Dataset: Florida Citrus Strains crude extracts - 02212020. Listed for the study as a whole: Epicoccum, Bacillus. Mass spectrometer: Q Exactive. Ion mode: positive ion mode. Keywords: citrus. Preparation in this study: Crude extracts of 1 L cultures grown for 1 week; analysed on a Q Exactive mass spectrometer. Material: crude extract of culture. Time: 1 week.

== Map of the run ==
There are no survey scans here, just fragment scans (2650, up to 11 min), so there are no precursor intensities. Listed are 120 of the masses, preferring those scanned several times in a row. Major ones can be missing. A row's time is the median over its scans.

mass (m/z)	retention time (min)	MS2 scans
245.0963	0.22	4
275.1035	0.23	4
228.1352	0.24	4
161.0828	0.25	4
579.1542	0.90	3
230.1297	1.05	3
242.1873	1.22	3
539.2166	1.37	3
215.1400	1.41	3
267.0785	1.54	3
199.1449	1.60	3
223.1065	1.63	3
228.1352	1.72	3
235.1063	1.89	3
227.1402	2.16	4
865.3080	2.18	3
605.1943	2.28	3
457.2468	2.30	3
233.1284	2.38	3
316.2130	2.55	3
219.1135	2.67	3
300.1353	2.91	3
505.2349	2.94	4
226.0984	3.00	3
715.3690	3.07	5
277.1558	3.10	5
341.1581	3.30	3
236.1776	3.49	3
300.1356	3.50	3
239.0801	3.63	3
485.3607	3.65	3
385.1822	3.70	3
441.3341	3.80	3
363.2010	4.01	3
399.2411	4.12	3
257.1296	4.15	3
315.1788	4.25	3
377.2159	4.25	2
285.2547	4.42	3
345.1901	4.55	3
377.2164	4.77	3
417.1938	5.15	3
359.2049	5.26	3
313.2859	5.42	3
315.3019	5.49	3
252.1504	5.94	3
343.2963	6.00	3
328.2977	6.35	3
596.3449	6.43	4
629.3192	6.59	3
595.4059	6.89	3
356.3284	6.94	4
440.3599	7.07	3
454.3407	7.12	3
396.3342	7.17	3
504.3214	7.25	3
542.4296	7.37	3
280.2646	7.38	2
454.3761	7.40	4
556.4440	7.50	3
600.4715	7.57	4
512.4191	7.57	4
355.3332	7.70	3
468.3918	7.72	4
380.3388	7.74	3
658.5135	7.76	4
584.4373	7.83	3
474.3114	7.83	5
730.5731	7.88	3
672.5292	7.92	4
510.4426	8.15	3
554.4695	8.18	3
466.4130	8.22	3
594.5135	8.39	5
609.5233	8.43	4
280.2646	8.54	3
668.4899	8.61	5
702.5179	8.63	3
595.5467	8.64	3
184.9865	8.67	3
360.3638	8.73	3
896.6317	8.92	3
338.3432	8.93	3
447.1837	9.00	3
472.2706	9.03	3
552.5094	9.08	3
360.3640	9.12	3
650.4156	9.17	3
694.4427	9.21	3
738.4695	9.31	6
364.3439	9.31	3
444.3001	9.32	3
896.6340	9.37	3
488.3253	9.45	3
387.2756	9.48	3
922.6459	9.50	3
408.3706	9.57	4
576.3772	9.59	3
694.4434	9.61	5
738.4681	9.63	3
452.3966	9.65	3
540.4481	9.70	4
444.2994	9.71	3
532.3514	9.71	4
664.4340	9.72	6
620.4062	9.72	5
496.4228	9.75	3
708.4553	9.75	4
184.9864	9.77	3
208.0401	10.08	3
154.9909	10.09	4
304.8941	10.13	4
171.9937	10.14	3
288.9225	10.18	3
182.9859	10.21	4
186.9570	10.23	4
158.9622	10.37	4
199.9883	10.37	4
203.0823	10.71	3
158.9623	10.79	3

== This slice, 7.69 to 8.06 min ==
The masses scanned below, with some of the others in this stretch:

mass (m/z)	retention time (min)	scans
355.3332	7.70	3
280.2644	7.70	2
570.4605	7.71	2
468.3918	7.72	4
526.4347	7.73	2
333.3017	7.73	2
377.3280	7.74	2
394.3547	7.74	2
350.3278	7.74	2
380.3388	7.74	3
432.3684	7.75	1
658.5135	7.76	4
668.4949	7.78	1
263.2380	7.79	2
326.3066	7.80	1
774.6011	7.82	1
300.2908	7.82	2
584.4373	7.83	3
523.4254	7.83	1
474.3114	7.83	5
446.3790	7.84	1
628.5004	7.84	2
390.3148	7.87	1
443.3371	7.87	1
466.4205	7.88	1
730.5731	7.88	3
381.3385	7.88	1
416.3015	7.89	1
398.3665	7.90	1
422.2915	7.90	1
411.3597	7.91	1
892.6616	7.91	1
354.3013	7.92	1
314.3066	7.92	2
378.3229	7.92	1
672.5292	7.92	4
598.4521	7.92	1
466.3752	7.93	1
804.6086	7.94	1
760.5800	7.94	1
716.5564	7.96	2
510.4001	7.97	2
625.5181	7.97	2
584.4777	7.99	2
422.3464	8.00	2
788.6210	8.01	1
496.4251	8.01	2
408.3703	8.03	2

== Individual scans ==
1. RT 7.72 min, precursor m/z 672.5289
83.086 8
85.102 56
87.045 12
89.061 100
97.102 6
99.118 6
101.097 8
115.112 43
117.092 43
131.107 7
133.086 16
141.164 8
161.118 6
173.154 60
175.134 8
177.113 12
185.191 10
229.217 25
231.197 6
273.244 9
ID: Ion C34H74NO11+, likely [M+NH4]+ of C34H70O11; structure open. Confidence 0.85. Class: Organooxygen compounds. A better scan would help confirm this.
Peak assignments:
83.086: C6H11+
85.102: C6H13+
87.045: C4H7O2+
89.061: C4H9O2+
97.102: C7H13+
99.118: C7H15+
101.097: C6H13O+
115.112: C7H15O+
117.092: C6H13O2+
131.107: C7H15O2+
133.086: C6H13O3+
141.164: C10H21+
161.118: C8H17O3+
173.154: C10H21O2+
175.134: C9H19O3+
177.113: C8H17O4+
185.191: C12H25O+
229.217: C14H29O2+
231.197: C13H27O3+
273.244: C16H33O3+
Chance of each structure for C34H70O11 [M+NH4]+:
CCCCOC(C)COC(C)COC(C)COC(C)COC(C)COC(C)COC(C)COC(C)COC(C)COC(C)CO: 0.13
CCCCOCC(C)OCC(C)OCC(C)OCC(C)OCC(C)OCC(C)OCC(C)OCC(C)OCC(C)OCC(C)O (in silico): 0.10
something else: 0.77

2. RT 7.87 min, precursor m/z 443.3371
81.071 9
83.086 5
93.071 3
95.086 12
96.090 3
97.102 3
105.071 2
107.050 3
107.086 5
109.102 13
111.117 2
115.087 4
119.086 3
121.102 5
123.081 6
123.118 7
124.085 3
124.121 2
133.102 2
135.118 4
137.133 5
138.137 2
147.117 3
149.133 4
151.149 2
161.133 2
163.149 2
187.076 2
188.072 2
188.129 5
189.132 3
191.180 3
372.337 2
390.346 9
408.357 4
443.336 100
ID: Ranked ion formulas (unconfirmed): C25H47O6+ 0.10. Small ions: 163.149 C12H19+, 161.133 C12H17+, 151.149 C11H19+, 149.133 C11H17+, 147.117 C11H15+, 137.133 C10H17+, 135.118 C10H15+, 133.102 C10H13+, 123.118 C9H15+, 123.081 C8H11O+, 121.102 C9H13+, 119.086 C9H11+, 115.087 C5H11N2O+, 111.117 C8H15+, 109.102 C8H13+, 107.086 C8H11+, 107.050 C7H7O+, 105.071 C8H9+, 97.102 C7H13+, 95.086 C7H11+, 93.071 C7H9+, 83.086 C6H11+, 81.071 C6H9+.

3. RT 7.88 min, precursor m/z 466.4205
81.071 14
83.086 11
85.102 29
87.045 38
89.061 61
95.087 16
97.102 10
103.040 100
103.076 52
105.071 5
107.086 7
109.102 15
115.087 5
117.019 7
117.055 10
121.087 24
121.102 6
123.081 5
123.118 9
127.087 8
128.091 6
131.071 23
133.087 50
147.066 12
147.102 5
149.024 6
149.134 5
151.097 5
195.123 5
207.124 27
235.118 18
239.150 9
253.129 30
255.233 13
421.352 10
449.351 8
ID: Small ions: 151.097 C6H15O4+, 147.102 C7H15O3+, 147.066 C6H11O4+, 133.087 C6H13O3+, 131.071 C6H11O3+, 127.087 C6H11N2O+, 123.118 C9H15+, 123.081 C8H11O+, 121.102 C9H13+, 121.087 C5H13O3+, 117.055 C5H9O3+, 117.019 C4H5O4+, 115.087 C5H11N2O+, 109.102 C8H13+, 107.086 C8H11+, 103.076 C5H11O2+, 103.040 C4H7O3+, 97.102 C7H13+, 95.087 C7H11+, 89.061 C4H9O2+, 87.045 C4H7O2+, 85.102 C6H13+, 83.086 C6H11+, 81.071 C6H9+. Commonly read as 133.087 (polyethylene glycol unit), 89.061 (polyethylene glycol unit), though other structures fit.

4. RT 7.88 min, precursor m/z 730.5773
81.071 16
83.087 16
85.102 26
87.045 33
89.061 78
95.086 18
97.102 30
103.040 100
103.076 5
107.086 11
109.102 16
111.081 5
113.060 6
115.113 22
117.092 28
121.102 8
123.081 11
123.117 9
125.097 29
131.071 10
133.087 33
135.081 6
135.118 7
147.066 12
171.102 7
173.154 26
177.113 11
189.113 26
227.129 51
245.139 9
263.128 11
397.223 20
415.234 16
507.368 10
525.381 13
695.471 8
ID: Small ions: 135.118 C10H15+, 135.081 C9H11O+, 133.087 C6H13O3+, 131.071 C6H11O3+, 125.097 C8H13O+, 123.117 C9H15+, 123.081 C8H11O+, 121.102 C9H13+, 117.092 C6H13O2+, 115.113 C7H15O+, 113.060 C6H9O2+, 111.081 C7H11O+, 109.102 C8H13+, 107.086 C8H11+, 103.076 C5H11O2+, 103.040 C4H7O3+, 97.102 C7H13+, 95.086 C7H11+, 89.061 C4H9O2+, 87.045 C4H7O2+, 85.102 C6H13+, 83.087 C6H11+, 81.071 C6H9+. Commonly read as 133.087 (polyethylene glycol unit), 89.061 (polyethylene glycol unit), though other structures fit.

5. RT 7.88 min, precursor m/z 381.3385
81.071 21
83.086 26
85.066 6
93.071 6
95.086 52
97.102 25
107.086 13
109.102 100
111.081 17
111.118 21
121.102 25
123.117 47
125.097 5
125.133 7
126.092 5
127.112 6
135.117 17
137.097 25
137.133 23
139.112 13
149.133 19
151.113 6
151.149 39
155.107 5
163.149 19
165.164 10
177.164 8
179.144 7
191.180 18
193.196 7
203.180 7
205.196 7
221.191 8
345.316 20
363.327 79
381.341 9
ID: Level 3: related to FA 22:1, with +C2H2O (+42.0106 Da). 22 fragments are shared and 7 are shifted. That gives C24H44O3 ([M+H]+). The link is tentative.
Peak assignments:
81.071: C6H9+
83.086: C6H11+
85.066: C5H9O+
93.071: C7H9+
95.086: C7H11+
97.102: C7H13+
107.086: C8H11+
109.102: C8H13+
111.081: C7H11O+
111.118: C8H15+
121.102: C9H13+
123.117: C9H15+
125.097: C8H13O+
125.133: C9H17+
127.112: C8H15O+
135.117: C10H15+
137.097: C9H13O+
137.133: C10H17+
139.112: C9H15O+
149.133: C11H17+
151.113: C10H15O+
151.149: C11H19+
155.107: C9H15O2+
163.149: C12H19+
165.164: C12H21+
177.164: C13H21+
179.144: C12H19O+
191.180: C14H23+
205.196: C15H25+
221.191: C15H25O+
345.316: C24H41O+ (2 H2O lost)
363.327: C24H43O2+ (H2O lost)
381.341: C24H45O3+ (precursor)

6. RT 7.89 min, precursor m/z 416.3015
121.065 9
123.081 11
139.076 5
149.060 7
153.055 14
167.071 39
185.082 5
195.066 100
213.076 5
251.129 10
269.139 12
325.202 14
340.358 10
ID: Ion C22H42NO6+, likely [M+NH4]+ of C22H38O6; structure open. Confidence 0.97.
Peak assignments:
121.065: C8H9O+
123.081: C8H11O+
139.076: C8H11O2+
149.060: C9H9O2+
153.055: C8H9O3+
167.071: C9H11O3+
185.082: C9H13O4+
195.066: C10H11O4+
213.076: C10H13O5+

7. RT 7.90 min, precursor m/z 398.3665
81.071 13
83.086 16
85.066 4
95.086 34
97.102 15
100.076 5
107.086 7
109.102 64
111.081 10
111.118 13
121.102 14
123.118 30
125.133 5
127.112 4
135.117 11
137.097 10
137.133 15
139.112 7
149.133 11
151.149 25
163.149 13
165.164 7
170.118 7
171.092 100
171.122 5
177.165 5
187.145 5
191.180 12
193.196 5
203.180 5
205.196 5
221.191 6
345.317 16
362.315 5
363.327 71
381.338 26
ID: Comes out with scan 5, and together they fit one molecule, C24H44O3, as [M+H]+ there and [M+NH4]+ here. The ion is then C24H48NO3+.
Peak assignments:
81.071: C6H9+
83.086: C6H11+
85.066: C5H9O+
95.086: C7H11+
97.102: C7H13+
107.086: C8H11+
109.102: C8H13+
111.081: C7H11O+
111.118: C8H15+
121.102: C9H13+
123.118: C9H15+
125.133: C9H17+
127.112: C8H15O+
135.117: C10H15+
137.097: C9H13O+
137.133: C10H17+
139.112: C9H15O+
149.133: C11H17+
151.149: C11H19+
163.149: C12H19+
165.164: C12H21+
170.118: C9H16NO2+
177.165: C13H21+
191.180: C14H23+
193.196: C14H25+
203.180: C15H23+
205.196: C15H25+
345.317: C24H41O+ (2 H2O + NH3 lost)
363.327: C24H43O2+ (H2O + NH3 lost)
381.338: C24H45O3+ (NH3 lost)

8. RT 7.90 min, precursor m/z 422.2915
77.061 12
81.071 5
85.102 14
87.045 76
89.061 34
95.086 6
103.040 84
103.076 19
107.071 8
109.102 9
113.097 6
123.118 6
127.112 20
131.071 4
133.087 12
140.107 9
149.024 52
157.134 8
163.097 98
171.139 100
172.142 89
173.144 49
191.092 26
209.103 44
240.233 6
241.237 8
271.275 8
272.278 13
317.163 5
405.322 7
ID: Best ion formula, uncertain: C24H40NO5+. Confidence 0.83.
Peak assignments:
77.061: C3H9O2+
81.071: C6H9+
85.102: C6H13+
87.045: C4H7O2+
95.086: C7H11+
103.040: C4H7O3+
103.076: C5H11O2+
107.071: C4H11O3+
109.102: C8H13+
113.097: C7H13O+
123.118: C9H15+
127.112: C8H15O+
131.071: C6H11O3+
140.107: C8H14NO+
149.024: C8H5O3+
163.097: C7H15O4+
171.139: C10H19O2+
191.092: C8H15O5+
240.233: C15H30NO+

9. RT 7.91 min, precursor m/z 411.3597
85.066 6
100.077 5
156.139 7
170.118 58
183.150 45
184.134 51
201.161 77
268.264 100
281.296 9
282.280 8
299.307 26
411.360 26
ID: Ion C24H47N2O3+, likely [M+H]+ of C24H46N2O3; structure open. Confidence 0.72.
Peak assignments:
85.066: C5H9O+
100.077: C5H10NO+
156.139: C9H18NO+
170.118: C9H16NO2+
183.150: C10H19N2O+
184.134: C10H18NO2+
201.161: C10H21N2O2+
268.264: C17H34NO+
281.296: C18H37N2+
282.280: C18H36NO+
299.307: C18H39N2O+
411.360: C24H47N2O3+ (precursor)

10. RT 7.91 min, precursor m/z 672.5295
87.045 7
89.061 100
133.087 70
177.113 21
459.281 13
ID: Ion C34H74NO11+, likely [M+NH4]+ of C34H70O11; structure open. Confidence 0.93. Class: Organooxygen compounds.
Peak assignments:
87.045: C4H7O2+
89.061: C4H9O2+
133.087: C6H13O3+
177.113: C8H17O4+
459.281: C20H43O11+
Chance of each structure for C34H70O11 [M+NH4]+:
CCCCCCCCCCCCCCOCCOCCOCCOCCOCCOCCOCCOCCOCCOCCO: 0.28
CCCCCCCCCCCCC(C)OCCOCCOCCOCCOCCOCCOCCOCCOCCOCCO (in silico): 0.05
something else: 0.67

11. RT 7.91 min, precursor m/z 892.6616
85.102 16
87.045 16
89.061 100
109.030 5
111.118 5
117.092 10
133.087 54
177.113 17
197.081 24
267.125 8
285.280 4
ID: Tentatively CCCCCCCCCCCCCCOCCOCCOCCOCCOCCOCCOCCOCCOCCOCCOCCOCCOCCOCCOCCO or a related isomer (C44H90O16, [M+NH4]+). Confidence 0.52.
Peak assignments:
85.102: C6H13+
87.045: C4H7O2+
89.061: C4H9O2+
109.030: C6H5O2+
111.118: C8H15+
117.092: C6H13O2+
133.087: C6H13O3+
177.113: C8H17O4+
197.081: C10H13O4+
267.125: C14H19O5+
285.280: C18H37O2+
Chance of each structure for C44H90O16 [M+NH4]+:
CCCCCCCCCCCCCCOCCOCCOCCOCCOCCOCCOCCOCCOCCOCCOCCOCCOCCOCCOCCO: 0.33
something else: 0.67

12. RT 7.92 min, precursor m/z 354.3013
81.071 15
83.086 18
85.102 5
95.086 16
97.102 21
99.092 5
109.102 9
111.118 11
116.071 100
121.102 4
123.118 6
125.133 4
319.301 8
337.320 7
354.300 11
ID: Best ion formula, uncertain: C21H40NO3+. The call may need more than this one scan. Confidence 0.59.
Peak assignments:
81.071: C6H9+
83.086: C6H11+
85.102: C6H13+
95.086: C7H11+
97.102: C7H13+
109.102: C8H13+
111.118: C8H15+
121.102: C9H13+
123.118: C9H15+
125.133: C9H17+
354.300: C21H40NO3+ (precursor)

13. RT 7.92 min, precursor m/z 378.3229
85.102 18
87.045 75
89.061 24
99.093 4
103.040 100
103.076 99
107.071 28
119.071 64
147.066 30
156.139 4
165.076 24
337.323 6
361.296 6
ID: C20H44NO5+ fits the precursor's mass; [M+NH4]+ of C20H40O5. Structure not assigned.
Peak assignments:
85.102: C6H13+
87.045: C4H7O2+
103.040: C4H7O3+
103.076: C5H11O2+
107.071: C4H11O3+
119.071: C5H11O3+
147.066: C6H11O4+
156.139: C9H18NO+
165.076: C6H13O5+
361.296: C20H41O5+ (NH3 lost)

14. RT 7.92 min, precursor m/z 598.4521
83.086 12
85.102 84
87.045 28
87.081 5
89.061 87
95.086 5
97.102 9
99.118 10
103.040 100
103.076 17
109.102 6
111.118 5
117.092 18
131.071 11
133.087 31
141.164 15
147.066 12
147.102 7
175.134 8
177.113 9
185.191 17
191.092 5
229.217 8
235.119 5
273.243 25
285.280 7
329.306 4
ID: [M+NH4]+ of C30H60O10; probably CCCCCCCCCCCCCCOCCOCCOCCOCCOCCOCCOCCOCC(=O)O or a near isomer. Confidence 0.71. Class: Carboxylic acids and derivatives.
Peak assignments:
83.086: C6H11+
85.102: C6H13+
87.045: C4H7O2+
87.081: C5H11O+
89.061: C4H9O2+
95.086: C7H11+
97.102: C7H13+
99.118: C7H15+
103.040: C4H7O3+
103.076: C5H11O2+
109.102: C8H13+
111.118: C8H15+
117.092: C6H13O2+
131.071: C6H11O3+
133.087: C6H13O3+
141.164: C10H21+
147.066: C6H11O4+
147.102: C7H15O3+
175.134: C9H19O3+
177.113: C8H17O4+
185.191: C12H25O+
191.092: C8H15O5+
229.217: C14H29O2+
235.119: C10H19O6+
273.243: C16H33O3+
285.280: C18H37O2+
329.306: C20H41O3+

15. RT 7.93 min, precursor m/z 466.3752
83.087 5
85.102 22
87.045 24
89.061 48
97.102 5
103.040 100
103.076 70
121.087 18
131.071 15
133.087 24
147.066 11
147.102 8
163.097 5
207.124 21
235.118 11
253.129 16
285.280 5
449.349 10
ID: Best ion formula, uncertain: C24H52NO7+. Confidence 0.52.
Peak assignments:
83.087: C6H11+
85.102: C6H13+
87.045: C4H7O2+
97.102: C7H13+
103.040: C4H7O3+
103.076: C5H11O2+
121.087: C5H13O3+
131.071: C6H11O3+
147.066: C6H11O4+
147.102: C7H15O3+
163.097: C7H15O4+
207.124: C9H19O5+
235.118: C10H19O6+
253.129: C10H21O7+
285.280: C18H37O2+
449.349: C24H49O7+ (NH3 lost)
Chance of each structure for C24H48O7 [M+NH4]+:
CCCCCCCCCCCCCCOCCOCCOCCOCCOCC(=O)O: 0.31
something else: 0.69

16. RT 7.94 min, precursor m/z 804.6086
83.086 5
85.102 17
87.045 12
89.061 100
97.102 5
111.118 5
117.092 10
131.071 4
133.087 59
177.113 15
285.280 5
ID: Ion C40H86NO14+, likely [M+NH4]+ of C40H82O14; structure open. Confidence 0.93. Class: Organooxygen compounds.
Peak assignments:
83.086: C6H11+
85.102: C6H13+
87.045: C4H7O2+
89.061: C4H9O2+
97.102: C7H13+
111.118: C8H15+
117.092: C6H13O2+
131.071: C6H11O3+
133.087: C6H13O3+
177.113: C8H17O4+
285.280: C18H37O2+
Chance of each structure for C40H82O14 [M+NH4]+:
CCCCCCCCCCCCCCOCCOCCOCCOCCOCCOCCOCCOCCOCCOCCOCCOCCOCCO: 0.49
something else: 0.51

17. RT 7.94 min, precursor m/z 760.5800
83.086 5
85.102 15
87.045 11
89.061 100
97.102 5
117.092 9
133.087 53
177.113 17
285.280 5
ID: Ion C38H82NO13+, likely [M+NH4]+ of C38H78O13; structure open. Confidence 0.97. Class: Organooxygen compounds.
Peak assignments:
83.086: C6H11+
85.102: C6H13+
87.045: C4H7O2+
89.061: C4H9O2+
97.102: C7H13+
117.092: C6H13O2+
133.087: C6H13O3+
177.113: C8H17O4+
285.280: C18H37O2+

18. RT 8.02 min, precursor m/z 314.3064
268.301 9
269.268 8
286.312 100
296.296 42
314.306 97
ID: Ion C19H40NO2+, likely [M+H]+ of C19H39NO2; structure open. Confidence 0.82.
Peak assignments:
268.301: C18H38N+ (CH2O2 lost)
286.312: C18H40NO+ (CO lost)
296.296: C19H38NO+ (H2O lost)
314.306: C19H40NO2+ (precursor)

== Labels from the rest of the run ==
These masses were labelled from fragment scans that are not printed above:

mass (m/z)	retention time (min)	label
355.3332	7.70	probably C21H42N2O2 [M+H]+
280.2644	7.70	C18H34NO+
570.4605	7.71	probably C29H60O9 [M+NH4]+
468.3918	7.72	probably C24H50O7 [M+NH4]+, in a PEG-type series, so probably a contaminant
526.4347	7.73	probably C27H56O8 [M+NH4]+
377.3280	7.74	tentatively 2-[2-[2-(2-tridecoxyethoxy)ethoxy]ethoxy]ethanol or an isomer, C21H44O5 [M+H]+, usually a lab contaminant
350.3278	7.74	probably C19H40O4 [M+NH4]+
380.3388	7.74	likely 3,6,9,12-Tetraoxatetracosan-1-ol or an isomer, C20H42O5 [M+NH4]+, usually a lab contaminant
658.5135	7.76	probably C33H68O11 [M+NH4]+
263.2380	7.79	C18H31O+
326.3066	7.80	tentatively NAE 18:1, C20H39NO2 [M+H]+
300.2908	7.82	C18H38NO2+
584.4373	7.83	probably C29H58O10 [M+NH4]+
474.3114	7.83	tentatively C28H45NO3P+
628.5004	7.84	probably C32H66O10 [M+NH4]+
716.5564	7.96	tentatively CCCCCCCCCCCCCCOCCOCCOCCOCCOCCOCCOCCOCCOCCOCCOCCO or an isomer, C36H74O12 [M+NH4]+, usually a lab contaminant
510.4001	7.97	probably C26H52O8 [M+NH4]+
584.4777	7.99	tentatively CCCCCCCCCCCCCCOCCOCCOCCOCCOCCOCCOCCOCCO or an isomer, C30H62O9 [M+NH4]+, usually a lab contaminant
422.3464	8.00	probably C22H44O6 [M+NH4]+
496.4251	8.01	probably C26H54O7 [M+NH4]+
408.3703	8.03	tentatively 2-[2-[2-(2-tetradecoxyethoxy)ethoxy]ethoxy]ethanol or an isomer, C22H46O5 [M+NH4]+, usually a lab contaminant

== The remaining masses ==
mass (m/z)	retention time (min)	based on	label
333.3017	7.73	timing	probably [M+H]+ of the molecule that gives 350.3278 (C19H40O4)
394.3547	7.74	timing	probably [M+NH4]+ of the molecule that gives 377.3280 (C21H44O5), usually a lab contaminant
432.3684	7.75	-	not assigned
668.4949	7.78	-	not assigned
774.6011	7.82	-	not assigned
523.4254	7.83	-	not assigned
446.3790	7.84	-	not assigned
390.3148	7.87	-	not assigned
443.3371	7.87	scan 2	not assigned
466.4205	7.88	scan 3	not assigned
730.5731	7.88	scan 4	not assigned
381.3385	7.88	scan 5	probably C24H44O3 [M+H]+
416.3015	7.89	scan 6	probably C22H38O6 [M+NH4]+
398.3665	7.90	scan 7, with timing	probably [M+NH4]+ of the molecule that gives 381.3385 (C24H44O3)
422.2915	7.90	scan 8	tentatively C24H40NO5+
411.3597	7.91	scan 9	probably C24H46N2O3 [M+H]+
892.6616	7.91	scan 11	tentatively CCCCCCCCCCCCCCOCCOCCOCCOCCOCCOCCOCCOCCOCCOCCOCCOCCOCCOCCOCCO or an isomer, C44H90O16 [M+NH4]+, usually a lab contaminant
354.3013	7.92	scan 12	tentatively C21H40NO3+
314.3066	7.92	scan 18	probably C19H39NO2 [M+H]+
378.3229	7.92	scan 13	probably C20H40O5 [M+NH4]+
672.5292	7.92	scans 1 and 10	probably C34H70O11 [M+NH4]+
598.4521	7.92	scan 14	likely CCCCCCCCCCCCCCOCCOCCOCCOCCOCCOCCOCCOCC(=O)O or an isomer, C30H60O10 [M+NH4]+, usually a lab contaminant
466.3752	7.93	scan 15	tentatively C24H52NO7+
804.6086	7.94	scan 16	probably C40H82O14 [M+NH4]+
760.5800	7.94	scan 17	probably C38H78O13 [M+NH4]+
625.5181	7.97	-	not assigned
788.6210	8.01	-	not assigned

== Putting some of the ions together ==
- At 7.74 min, 2 masses probably come from one molecule, tentatively 2-[2-[2-(2-tridecoxyethoxy)ethoxy]ethoxy]ethanol or an isomer (C21H44O5), usually a lab contaminant: 377.3280 [M+H]+ and 394.3547 [M+NH4]+.
- At 7.74 min, 2 masses probably come from one molecule, C19H40O4: 350.3278 [M+NH4]+ and 333.3017 [M+H]+.
- At 7.88 min, 2 masses probably come from one molecule, C24H44O3: 381.3385 [M+H]+ and 398.3665 [M+NH4]+.